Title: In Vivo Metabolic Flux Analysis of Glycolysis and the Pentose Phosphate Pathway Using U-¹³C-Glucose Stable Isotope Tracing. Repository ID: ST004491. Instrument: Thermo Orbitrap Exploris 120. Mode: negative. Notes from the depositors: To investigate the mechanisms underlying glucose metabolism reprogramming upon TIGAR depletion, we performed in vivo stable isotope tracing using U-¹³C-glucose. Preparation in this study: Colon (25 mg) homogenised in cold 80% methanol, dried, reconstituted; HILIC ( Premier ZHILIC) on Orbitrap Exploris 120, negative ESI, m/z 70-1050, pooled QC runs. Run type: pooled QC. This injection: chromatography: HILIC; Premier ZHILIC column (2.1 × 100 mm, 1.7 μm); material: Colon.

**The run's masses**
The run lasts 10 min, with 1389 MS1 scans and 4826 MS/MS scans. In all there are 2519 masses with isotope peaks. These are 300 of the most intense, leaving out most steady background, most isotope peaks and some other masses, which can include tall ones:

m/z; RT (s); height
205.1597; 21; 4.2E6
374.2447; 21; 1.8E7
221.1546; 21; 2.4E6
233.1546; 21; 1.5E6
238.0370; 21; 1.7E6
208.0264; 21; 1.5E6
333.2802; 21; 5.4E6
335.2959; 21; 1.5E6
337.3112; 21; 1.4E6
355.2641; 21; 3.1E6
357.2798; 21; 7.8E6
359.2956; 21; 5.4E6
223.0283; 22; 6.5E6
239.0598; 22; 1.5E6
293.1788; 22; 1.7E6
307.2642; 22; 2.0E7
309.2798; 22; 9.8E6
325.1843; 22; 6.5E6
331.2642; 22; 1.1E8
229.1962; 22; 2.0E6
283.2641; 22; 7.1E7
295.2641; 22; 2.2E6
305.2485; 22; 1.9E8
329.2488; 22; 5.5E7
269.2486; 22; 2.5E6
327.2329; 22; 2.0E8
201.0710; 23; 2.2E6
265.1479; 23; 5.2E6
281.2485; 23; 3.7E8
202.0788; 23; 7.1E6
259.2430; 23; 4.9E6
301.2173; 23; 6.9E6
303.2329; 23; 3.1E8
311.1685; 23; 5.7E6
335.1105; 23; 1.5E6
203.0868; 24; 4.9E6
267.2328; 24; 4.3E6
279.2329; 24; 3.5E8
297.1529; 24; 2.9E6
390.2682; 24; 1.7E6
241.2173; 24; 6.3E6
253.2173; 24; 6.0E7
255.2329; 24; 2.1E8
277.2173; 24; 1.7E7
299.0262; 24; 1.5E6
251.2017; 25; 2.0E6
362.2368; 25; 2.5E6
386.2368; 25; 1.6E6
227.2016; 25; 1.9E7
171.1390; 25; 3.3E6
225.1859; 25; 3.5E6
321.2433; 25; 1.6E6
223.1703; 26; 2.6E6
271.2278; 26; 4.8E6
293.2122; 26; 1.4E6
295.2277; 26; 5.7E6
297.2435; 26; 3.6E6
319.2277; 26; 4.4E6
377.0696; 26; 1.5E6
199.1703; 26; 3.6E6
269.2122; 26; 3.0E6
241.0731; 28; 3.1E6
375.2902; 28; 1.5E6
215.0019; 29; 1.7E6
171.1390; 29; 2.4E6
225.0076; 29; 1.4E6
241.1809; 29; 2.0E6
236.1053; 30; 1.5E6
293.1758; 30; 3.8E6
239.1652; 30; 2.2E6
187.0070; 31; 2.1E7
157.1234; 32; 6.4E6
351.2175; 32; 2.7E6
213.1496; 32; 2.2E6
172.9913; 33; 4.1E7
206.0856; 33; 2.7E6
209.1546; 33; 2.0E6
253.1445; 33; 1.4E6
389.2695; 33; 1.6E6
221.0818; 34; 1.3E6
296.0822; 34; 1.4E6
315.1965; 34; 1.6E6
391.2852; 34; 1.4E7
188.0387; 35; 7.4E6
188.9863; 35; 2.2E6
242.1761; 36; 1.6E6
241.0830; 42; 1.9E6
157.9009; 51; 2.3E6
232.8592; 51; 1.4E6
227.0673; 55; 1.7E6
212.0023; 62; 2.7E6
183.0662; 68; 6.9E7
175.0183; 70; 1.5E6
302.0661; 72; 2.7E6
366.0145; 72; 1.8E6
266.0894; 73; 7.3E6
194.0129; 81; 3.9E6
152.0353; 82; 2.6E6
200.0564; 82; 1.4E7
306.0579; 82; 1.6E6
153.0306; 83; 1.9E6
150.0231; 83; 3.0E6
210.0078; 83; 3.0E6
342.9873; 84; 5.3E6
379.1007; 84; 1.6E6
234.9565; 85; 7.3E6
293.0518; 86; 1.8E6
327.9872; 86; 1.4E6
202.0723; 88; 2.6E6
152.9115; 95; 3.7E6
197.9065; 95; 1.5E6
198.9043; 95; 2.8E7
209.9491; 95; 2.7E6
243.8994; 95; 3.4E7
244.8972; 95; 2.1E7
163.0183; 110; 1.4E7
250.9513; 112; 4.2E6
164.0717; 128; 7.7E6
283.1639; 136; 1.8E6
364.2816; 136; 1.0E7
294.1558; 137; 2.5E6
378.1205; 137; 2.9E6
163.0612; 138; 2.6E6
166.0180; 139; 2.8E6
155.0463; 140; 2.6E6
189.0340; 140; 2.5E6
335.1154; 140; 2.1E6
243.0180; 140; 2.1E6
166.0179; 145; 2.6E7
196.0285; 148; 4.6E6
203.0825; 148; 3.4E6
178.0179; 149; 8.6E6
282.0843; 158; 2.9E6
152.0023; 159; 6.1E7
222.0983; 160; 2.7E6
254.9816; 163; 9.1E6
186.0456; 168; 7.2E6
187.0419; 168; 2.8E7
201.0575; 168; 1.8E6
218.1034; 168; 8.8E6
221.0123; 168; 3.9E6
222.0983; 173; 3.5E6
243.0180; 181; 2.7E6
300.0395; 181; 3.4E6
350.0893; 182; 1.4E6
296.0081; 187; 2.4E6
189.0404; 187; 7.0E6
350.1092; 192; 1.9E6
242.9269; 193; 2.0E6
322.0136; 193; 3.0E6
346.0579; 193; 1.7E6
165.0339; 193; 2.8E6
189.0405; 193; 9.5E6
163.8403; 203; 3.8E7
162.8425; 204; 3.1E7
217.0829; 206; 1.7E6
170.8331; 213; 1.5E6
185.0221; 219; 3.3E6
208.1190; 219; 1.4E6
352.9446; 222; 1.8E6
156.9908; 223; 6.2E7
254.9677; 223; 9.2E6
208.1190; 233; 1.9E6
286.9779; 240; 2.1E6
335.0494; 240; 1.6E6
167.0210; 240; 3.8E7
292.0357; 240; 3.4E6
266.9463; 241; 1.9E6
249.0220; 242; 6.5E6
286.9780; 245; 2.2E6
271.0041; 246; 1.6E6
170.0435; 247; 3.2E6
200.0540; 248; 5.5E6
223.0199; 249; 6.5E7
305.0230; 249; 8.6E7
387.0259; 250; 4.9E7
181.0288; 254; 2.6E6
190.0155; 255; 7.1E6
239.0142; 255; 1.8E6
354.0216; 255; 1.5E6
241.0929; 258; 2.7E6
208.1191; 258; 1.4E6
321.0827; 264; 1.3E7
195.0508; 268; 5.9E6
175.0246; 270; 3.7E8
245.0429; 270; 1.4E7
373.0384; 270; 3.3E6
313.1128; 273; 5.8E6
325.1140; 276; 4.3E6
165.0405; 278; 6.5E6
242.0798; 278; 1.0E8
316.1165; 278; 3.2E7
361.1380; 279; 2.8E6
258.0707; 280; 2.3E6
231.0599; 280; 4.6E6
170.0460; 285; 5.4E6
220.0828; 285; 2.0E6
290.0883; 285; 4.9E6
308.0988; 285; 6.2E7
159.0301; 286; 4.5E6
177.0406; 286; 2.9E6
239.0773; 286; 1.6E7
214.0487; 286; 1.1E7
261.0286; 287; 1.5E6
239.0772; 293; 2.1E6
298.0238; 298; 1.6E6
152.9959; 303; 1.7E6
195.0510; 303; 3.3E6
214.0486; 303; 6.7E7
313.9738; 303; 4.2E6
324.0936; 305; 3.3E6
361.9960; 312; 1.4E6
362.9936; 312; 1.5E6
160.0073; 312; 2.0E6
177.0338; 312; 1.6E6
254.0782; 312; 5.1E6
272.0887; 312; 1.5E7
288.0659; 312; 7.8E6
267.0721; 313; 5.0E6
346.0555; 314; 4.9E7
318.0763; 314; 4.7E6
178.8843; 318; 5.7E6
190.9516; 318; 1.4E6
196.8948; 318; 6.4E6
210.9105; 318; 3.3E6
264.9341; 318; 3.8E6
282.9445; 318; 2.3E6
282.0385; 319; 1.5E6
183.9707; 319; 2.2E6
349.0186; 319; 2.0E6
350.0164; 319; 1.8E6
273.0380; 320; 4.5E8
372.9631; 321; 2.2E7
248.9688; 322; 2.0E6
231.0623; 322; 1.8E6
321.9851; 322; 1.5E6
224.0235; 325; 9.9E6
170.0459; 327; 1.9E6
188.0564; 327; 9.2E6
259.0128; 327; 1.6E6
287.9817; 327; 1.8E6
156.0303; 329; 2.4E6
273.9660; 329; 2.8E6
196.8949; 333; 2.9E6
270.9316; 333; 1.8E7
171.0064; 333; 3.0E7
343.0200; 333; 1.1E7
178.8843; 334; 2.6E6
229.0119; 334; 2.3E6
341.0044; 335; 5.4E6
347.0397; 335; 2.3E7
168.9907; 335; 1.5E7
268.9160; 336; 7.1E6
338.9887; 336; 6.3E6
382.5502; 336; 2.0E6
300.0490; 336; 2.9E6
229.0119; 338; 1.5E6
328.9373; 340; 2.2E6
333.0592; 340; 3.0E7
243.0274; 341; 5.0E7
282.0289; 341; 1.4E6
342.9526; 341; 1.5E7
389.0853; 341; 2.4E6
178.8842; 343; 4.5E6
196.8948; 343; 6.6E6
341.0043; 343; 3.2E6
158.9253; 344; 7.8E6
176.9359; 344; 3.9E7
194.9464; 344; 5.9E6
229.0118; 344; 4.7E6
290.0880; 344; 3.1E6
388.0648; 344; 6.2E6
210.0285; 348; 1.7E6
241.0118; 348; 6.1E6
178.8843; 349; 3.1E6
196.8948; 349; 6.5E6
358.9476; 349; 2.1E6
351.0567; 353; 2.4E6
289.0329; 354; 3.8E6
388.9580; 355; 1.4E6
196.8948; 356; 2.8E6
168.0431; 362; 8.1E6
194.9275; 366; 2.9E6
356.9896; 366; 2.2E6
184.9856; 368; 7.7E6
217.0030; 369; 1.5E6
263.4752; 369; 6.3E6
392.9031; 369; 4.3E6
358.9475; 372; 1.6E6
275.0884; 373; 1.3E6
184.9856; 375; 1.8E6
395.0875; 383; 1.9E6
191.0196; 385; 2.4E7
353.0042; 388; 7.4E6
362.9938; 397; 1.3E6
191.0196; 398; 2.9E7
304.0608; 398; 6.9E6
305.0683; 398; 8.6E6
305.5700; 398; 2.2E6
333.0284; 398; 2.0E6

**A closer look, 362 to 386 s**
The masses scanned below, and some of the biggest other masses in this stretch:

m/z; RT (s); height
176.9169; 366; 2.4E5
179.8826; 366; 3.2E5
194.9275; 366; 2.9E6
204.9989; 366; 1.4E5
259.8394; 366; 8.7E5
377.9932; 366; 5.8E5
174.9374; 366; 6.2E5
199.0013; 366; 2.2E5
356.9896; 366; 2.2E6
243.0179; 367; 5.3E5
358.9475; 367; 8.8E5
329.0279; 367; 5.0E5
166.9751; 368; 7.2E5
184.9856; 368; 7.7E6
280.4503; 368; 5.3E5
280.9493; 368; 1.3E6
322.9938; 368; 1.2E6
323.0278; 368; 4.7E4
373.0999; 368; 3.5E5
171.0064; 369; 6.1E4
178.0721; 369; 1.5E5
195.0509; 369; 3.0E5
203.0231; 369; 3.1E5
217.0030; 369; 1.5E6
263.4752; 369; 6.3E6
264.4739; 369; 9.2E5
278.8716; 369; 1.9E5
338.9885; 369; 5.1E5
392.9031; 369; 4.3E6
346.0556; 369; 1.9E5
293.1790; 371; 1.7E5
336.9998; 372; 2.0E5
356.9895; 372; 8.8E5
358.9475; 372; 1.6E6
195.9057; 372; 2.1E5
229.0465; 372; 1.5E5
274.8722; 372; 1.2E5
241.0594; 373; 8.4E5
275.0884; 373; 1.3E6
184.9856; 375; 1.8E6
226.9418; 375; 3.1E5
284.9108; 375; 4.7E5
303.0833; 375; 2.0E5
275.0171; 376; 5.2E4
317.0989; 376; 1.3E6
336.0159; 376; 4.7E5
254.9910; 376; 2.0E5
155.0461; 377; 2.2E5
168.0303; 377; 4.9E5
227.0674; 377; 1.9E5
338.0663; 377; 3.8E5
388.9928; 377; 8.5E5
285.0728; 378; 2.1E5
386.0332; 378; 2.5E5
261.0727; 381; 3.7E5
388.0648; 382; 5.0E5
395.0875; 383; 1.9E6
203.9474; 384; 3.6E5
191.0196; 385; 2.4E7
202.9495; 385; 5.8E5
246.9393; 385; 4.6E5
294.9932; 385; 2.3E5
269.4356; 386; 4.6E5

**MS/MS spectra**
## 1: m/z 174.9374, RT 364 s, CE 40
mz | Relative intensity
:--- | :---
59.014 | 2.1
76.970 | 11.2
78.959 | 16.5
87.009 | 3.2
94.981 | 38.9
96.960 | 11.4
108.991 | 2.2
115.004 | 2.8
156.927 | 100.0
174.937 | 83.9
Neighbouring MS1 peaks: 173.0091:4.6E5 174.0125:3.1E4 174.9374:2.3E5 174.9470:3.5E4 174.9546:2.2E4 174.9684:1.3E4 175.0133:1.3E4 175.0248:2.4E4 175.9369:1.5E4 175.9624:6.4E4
Likely inorganic or metal-containing ion.

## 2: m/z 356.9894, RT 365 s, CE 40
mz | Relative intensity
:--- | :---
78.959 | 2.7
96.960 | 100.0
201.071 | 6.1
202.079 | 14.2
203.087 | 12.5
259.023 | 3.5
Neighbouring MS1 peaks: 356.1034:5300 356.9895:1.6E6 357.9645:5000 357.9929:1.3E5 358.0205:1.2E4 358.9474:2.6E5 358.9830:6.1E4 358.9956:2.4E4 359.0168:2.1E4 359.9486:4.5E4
Ion formula C8H11N2O10P2-; adduct and structure open. This ion alone may not settle the call.

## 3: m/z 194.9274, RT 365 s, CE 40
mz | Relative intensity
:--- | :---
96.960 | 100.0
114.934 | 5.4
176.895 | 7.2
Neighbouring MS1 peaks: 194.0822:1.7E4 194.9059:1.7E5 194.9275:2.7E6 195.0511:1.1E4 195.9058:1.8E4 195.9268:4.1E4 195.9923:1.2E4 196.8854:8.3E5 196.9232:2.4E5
Likely inorganic or metal-containing ion.

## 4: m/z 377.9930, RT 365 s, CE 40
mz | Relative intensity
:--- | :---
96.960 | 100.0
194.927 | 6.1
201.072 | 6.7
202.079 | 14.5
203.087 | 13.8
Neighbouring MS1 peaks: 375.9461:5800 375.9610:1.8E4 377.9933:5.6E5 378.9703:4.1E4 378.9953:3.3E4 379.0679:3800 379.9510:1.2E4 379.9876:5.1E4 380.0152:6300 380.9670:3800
Probably not a sample metabolite as such: copper adduct ion, CuC14H16O6Cl-.

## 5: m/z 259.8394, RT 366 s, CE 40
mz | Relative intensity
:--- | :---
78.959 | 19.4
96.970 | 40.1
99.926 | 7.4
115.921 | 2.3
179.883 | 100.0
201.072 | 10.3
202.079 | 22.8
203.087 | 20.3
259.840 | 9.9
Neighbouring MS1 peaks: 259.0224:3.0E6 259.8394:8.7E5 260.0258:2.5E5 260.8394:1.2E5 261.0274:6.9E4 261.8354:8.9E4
Likely inorganic or metal-containing ion.

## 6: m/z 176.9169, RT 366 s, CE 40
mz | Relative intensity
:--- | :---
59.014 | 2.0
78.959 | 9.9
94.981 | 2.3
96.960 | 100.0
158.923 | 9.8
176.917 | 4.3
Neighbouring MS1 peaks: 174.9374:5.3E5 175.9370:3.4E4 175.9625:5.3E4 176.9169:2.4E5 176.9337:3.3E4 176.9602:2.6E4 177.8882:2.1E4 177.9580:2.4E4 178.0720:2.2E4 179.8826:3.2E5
Likely inorganic or metal-containing ion.

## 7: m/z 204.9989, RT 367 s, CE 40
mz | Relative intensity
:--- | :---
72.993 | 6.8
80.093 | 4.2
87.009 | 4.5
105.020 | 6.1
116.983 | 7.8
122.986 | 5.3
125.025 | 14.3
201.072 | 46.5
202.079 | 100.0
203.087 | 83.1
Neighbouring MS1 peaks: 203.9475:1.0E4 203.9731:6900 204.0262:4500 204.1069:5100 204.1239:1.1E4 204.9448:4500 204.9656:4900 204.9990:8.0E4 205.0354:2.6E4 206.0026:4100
Tentative composition C6H5O8-. Some main peaks are unassigned, so the spectrum may be mixed.

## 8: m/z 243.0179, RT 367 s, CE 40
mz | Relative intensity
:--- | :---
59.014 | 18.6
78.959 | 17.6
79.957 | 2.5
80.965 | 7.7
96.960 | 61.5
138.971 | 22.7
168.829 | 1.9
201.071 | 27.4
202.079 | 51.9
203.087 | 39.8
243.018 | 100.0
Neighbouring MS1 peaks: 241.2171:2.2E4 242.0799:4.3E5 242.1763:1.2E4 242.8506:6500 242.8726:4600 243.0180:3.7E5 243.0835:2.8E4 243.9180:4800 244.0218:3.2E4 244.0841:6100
C6H11O8S-; most likely C6H12O8S as [M-H]-. No structure assigned.

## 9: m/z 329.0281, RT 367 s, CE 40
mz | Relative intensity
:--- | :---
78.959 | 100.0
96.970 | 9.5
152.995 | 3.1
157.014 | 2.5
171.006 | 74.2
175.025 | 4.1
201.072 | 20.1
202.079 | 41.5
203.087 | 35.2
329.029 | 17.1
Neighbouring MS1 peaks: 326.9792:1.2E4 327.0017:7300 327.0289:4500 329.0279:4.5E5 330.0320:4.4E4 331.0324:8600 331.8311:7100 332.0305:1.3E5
C9H14O11P-; most likely C9H15O11P as [M-H]-. No structure assigned.
Candidates for C9H15O11P [M-H]-, with the chance of each: O=C1OC(C(O)CO)C(OP(=O)(O)OCC(O)CO)C1=O (0.28) | O=C1OC(C(O)CO)C(O)=C1OP(=O)(O)OCC(O)CO (in silico) (0.10) | other (0.62)
Peak assignments: 78.959 O3P- | 96.970 H2O4P- | 171.006 C3H8O6P- | 175.025 C6H7O6- | 329.029 C9H14O11P- precursor

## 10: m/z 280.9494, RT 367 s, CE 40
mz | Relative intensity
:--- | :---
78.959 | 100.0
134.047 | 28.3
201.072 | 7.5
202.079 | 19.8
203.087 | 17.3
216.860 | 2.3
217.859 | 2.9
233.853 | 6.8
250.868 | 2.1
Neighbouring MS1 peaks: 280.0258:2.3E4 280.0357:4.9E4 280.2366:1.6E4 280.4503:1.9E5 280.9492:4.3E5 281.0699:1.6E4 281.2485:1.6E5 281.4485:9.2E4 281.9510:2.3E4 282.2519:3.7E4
Likely multiply charged ion. This ion alone may not settle the call. The spectrum may be mixed.

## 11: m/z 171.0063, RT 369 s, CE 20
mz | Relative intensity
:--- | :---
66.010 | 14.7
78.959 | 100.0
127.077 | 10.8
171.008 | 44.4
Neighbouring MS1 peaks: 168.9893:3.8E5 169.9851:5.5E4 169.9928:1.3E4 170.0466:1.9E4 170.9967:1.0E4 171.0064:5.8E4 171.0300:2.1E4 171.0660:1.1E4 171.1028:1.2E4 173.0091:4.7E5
Ion formula C3H8O6P-; adduct and structure open.
Peak assignments: 78.959 O3P- | 171.008 C3H8O6P- precursor

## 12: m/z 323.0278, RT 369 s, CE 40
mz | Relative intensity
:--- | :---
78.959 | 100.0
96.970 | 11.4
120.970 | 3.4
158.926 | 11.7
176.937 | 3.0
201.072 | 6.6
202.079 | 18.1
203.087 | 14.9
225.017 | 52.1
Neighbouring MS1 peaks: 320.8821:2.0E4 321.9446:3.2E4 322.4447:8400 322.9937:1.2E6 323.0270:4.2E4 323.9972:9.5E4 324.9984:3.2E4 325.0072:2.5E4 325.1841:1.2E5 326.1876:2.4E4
[M-H]- of C9H13N2O9P; best candidate, uncertain: Uridine monophosphate, O=c1nc(O)ccn1C1OC(COP(=O)(O)O)C(O)C1O. The spectrum may be mixed.
Peak assignments: 78.959 O3P- | 96.970 H2O4P- | 225.017 C6H10O7P-

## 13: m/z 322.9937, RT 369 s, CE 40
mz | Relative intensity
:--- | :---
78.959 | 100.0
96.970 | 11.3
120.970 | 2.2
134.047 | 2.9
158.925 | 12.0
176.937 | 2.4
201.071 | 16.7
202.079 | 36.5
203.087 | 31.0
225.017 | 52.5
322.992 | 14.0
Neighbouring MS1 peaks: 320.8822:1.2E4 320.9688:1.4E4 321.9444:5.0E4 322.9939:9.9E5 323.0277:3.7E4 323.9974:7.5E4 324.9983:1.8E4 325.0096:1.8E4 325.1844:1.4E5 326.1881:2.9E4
C6H13O11P2-; most likely C6H14O11P2 as [M-H]-. No structure assigned. Likely class: Organooxygen compounds.
Candidates for C6H14O11P2 [M-H]-, with the chance of each: CC1OC(OP(=O)(O)OP(=O)(O)O)C(O)C(O)C1O (0.18) | CC1OC(OP(=O)(O)O)C(OP(=O)(O)O)C(O)C1O (in silico) (0.04) | other (0.78)
Peak assignments: 78.959 O3P- | 96.970 H2O4P- | 225.017 C6H10O7P- | 322.992 C6H13O11P2- precursor

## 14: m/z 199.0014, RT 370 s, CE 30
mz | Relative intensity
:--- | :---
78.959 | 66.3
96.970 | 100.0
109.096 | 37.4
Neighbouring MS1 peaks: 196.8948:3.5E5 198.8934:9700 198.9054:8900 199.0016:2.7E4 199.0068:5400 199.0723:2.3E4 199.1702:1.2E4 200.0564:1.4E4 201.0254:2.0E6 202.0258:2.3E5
Ion formula C4H8O7P-; adduct and structure open.
Peak assignments: 78.959 O3P- | 96.970 H2O4P-

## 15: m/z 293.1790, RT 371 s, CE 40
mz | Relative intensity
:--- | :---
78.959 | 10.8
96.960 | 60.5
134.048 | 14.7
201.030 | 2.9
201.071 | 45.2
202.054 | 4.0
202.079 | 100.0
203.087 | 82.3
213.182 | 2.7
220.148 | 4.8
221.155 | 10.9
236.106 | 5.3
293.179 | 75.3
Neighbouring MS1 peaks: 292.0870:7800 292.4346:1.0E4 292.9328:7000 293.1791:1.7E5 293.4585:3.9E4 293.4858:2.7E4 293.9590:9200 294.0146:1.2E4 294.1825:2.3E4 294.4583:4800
Probably not a sample metabolite as such: copper adduct ion, CuC14H32NO-.

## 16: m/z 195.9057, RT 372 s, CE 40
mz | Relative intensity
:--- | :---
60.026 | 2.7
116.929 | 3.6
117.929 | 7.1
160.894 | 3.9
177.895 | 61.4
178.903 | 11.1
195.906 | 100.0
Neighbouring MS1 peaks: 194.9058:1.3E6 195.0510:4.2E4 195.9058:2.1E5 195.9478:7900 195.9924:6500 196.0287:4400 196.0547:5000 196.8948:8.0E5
Likely inorganic or metal-containing ion.

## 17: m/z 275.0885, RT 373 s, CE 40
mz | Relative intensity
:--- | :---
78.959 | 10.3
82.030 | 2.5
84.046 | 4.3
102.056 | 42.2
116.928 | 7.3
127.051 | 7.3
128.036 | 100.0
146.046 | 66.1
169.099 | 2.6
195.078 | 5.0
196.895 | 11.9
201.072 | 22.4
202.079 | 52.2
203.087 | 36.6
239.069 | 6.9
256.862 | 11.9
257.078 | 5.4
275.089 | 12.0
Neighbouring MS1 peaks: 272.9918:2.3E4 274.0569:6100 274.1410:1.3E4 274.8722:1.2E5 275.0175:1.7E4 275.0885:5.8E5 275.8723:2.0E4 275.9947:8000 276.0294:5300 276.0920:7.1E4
Likely .gamma.-Glutamyl-L-glutamic Acid, NC(CCC(=O)NC(CCC(=O)O)C(=O)O)C(=O)O (C10H16N2O7, [M-H]-). Likely class: Carboxylic acids and derivatives.
Candidates for C10H16N2O7 [M-H]-, with the chance of each: .gamma.-Glutamyl-L-glutamic Acid, NC(CCC(=O)NC(CCC(=O)O)C(=O)O)C(=O)O (0.76) | Glu-glu, NC(CCC(=O)O)C(=O)NC(CCC(=O)O)C(=O)O (0.17) | other (0.07)
Peak assignments: 84.046 C4H6NO- | 102.056 C4H8NO2- | 127.051 C5H7N2O2- | 128.036 C5H6NO3- | 146.046 C5H8NO4- | 195.078 C9H11N2O3- | 257.078 C10H13N2O6- | 275.089 C10H15N2O7- precursor

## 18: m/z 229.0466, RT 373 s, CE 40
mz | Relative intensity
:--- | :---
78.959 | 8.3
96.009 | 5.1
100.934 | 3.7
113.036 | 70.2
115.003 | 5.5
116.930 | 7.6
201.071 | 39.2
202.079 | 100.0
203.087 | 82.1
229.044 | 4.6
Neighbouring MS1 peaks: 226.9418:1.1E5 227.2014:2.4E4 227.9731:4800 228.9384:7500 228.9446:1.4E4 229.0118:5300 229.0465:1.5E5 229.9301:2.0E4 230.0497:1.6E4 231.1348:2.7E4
C8H9N2O6-; most likely C8H10N2O6 as [M-H]-. No structure assigned. Some main peaks are unassigned, so the spectrum may be mixed.

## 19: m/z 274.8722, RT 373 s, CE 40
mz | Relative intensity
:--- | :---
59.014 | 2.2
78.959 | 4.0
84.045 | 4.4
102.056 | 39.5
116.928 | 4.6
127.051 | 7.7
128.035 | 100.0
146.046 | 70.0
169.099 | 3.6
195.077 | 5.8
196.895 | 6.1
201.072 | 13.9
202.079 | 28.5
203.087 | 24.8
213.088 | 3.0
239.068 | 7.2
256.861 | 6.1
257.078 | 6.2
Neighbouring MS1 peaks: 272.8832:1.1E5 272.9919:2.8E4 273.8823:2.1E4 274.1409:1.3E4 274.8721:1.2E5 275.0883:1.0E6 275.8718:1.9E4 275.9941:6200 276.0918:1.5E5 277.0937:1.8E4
Likely inorganic or metal-containing ion. This scan alone may not settle the call. The spectrum may be mixed.

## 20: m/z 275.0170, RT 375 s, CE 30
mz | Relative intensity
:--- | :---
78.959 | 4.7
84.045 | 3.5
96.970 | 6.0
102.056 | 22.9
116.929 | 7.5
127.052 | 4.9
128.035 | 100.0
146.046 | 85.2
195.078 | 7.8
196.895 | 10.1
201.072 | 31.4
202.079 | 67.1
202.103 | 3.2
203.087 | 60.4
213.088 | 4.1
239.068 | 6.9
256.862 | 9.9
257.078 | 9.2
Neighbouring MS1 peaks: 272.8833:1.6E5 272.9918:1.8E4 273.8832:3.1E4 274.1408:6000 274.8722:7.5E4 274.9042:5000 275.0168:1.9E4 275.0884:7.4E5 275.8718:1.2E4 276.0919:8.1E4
C6H12O10P-; most likely C6H13O10P as [M-H]-. No structure assigned. Some main peaks are unassigned, so the spectrum may be mixed. The spectrum may be mixed.

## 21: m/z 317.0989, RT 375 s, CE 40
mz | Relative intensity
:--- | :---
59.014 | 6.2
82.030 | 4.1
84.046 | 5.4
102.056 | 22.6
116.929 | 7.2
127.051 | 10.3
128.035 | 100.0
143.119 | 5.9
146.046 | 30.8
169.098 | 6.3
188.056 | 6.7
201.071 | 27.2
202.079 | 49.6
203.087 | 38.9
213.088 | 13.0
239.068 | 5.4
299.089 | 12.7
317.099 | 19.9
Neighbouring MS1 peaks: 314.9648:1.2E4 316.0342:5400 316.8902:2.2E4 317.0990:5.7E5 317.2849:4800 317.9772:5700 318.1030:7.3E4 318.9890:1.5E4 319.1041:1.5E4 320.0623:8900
C12H17N2O8-; most likely C12H18N2O8 as [M-H]-. No structure assigned. Likely class: Carboxylic acids and derivatives.
Candidates for C12H18N2O8 [M-H]-, with the chance of each: CC(=O)NC(CCC(=O)O)C(=O)NC(CCC(=O)O)C(=O)O (0.48) | other (0.52)
Peak assignments: 59.014 C2H3O2- | 82.030 C4H4NO- | 84.046 C4H6NO- | 102.056 C4H8NO2- | 127.051 C5H7N2O2- | 128.035 C5H6NO3- | 146.046 C5H8NO4- | 169.098 C8H13N2O2- | 188.056 C7H10NO5- | 213.088 C9H13N2O4- | 239.068 C10H11N2O5- | 299.089 C12H15N2O7- | 317.099 C12H17N2O8- precursor

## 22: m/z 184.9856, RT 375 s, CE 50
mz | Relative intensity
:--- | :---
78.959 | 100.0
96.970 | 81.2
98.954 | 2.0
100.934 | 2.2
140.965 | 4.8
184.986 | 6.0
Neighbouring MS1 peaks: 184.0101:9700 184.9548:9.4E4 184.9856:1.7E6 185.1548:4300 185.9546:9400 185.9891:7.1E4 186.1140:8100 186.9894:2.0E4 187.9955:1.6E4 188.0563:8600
C3H6O7P-; most likely C3H7O7P as [M-H]-. No structure assigned.
Peak assignments: 78.959 O3P- | 96.970 H2O4P- | 184.986 C3H6O7P- precursor

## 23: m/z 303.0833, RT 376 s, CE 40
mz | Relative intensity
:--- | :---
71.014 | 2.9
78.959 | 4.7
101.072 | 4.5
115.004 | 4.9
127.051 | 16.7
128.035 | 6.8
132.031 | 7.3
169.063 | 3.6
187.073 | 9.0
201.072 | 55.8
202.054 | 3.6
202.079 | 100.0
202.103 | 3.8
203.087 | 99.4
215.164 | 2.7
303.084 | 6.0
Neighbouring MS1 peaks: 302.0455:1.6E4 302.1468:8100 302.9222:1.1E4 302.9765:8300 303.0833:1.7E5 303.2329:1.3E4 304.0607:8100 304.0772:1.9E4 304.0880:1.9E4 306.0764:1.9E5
Ranked ion formulas (unconfirmed): C17H13F2O3- 0.10. Losses from the precursor: C6H8O6 to 127.051. By mass alone: 128.035 C5H6NO3-, 127.051 C5H7N2O2-.

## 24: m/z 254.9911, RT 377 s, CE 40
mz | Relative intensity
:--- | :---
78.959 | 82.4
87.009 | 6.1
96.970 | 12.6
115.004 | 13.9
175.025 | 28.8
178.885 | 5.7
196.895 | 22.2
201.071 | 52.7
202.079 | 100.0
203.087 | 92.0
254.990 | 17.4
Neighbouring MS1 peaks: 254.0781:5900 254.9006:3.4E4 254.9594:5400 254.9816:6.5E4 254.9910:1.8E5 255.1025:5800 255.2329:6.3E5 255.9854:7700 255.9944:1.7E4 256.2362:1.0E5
Tentative composition C6H8O9P-. This ion alone may not settle the call. The spectrum may be mixed.

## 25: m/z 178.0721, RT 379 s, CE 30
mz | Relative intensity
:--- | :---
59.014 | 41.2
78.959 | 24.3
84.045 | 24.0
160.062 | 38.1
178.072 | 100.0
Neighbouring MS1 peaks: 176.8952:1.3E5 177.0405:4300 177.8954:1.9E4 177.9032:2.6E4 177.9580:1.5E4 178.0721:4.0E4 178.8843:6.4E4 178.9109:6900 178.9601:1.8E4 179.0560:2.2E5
Ion formula C6H12NO5-; adduct and structure open.
Candidates for C6H13NO5 [M-H]-, with the chance of each: Glucosamine, NC1C(O)OC(CO)C(O)C1O (0.17) | Kanosamine, NC(C(O)C=O)C(O)C(O)CO (0.04) | 6-(aminomethyl)oxane-2,3,4,5-tetrol, NCC1OC(O)C(O)C(O)C1O (0.03) | other (0.76)
Peak assignments: 59.014 C2H3O2- | 84.045 C4H6NO- | 160.062 C6H10NO4- | 178.072 C6H12NO5- precursor

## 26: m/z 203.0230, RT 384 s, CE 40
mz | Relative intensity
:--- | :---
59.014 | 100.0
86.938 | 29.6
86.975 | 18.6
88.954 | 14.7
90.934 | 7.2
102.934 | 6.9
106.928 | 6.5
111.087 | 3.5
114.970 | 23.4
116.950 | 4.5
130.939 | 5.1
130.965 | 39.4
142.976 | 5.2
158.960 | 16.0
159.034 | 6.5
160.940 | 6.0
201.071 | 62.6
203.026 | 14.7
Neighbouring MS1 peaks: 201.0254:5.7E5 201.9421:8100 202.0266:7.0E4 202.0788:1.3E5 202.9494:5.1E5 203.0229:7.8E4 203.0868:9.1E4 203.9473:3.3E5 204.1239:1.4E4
Likely inorganic or metal-containing ion. The spectrum may be mixed.

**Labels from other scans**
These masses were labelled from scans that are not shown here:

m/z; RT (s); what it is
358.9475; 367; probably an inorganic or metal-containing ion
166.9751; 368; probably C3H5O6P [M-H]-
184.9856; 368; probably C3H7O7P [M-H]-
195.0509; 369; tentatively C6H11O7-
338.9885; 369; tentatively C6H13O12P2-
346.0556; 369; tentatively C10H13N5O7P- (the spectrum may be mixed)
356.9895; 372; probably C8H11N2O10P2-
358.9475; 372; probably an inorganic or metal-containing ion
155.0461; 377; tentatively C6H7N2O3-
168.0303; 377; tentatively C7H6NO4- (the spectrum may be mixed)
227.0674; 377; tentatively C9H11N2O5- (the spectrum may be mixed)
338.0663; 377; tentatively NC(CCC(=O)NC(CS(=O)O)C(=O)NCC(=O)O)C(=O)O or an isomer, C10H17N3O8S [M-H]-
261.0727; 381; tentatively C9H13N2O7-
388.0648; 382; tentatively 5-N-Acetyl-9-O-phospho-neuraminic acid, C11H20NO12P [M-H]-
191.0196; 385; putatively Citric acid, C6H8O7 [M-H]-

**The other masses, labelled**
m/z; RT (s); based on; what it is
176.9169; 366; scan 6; probably an inorganic or metal-containing ion
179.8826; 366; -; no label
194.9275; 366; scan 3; probably an inorganic or metal-containing ion
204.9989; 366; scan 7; tentatively C6H5O8- (the spectrum may be mixed)
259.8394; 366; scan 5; probably an inorganic or metal-containing ion
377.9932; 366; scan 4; probably a copper adduct ion
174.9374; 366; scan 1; probably an inorganic or metal-containing ion
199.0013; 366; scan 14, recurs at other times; C4H8O7P- (perhaps background, or a peak's tail)
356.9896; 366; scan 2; probably C8H11N2O10P2-
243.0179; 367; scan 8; probably C6H12O8S [M-H]-
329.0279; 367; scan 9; probably C9H15O11P [M-H]-
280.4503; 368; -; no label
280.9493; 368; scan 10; probably a multiply charged ion
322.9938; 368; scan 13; probably C6H14O11P2 [M-H]-
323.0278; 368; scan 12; tentatively Uridine monophosphate, C9H13N2O9P [M-H]- (the spectrum may be mixed)
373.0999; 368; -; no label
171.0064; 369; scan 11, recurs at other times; C3H8O6P- (perhaps background, or a peak's tail)
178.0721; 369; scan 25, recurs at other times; C6H12NO5- (perhaps background, or a peak's tail)
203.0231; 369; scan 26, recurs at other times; probably an inorganic or metal-containing ion (perhaps background, or a peak's tail)
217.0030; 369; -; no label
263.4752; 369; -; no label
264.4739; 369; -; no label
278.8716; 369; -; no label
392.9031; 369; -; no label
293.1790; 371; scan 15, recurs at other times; probably a copper adduct ion (perhaps background, or a peak's tail)
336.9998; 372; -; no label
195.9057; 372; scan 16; probably an inorganic or metal-containing ion
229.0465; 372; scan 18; probably C8H10N2O6 [M-H]- (the spectrum may be mixed)
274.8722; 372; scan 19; probably an inorganic or metal-containing ion
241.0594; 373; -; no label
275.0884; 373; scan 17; likely .gamma.-Glutamyl-L-glutamic Acid, C10H16N2O7 [M-H]-
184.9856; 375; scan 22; probably C3H7O7P [M-H]-
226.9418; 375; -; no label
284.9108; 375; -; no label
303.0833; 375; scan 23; no label
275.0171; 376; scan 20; probably C6H13O10P [M-H]- (the spectrum may be mixed)
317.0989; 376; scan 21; probably C12H18N2O8 [M-H]-
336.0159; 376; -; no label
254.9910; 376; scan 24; tentatively C6H8O9P- (the spectrum may be mixed)
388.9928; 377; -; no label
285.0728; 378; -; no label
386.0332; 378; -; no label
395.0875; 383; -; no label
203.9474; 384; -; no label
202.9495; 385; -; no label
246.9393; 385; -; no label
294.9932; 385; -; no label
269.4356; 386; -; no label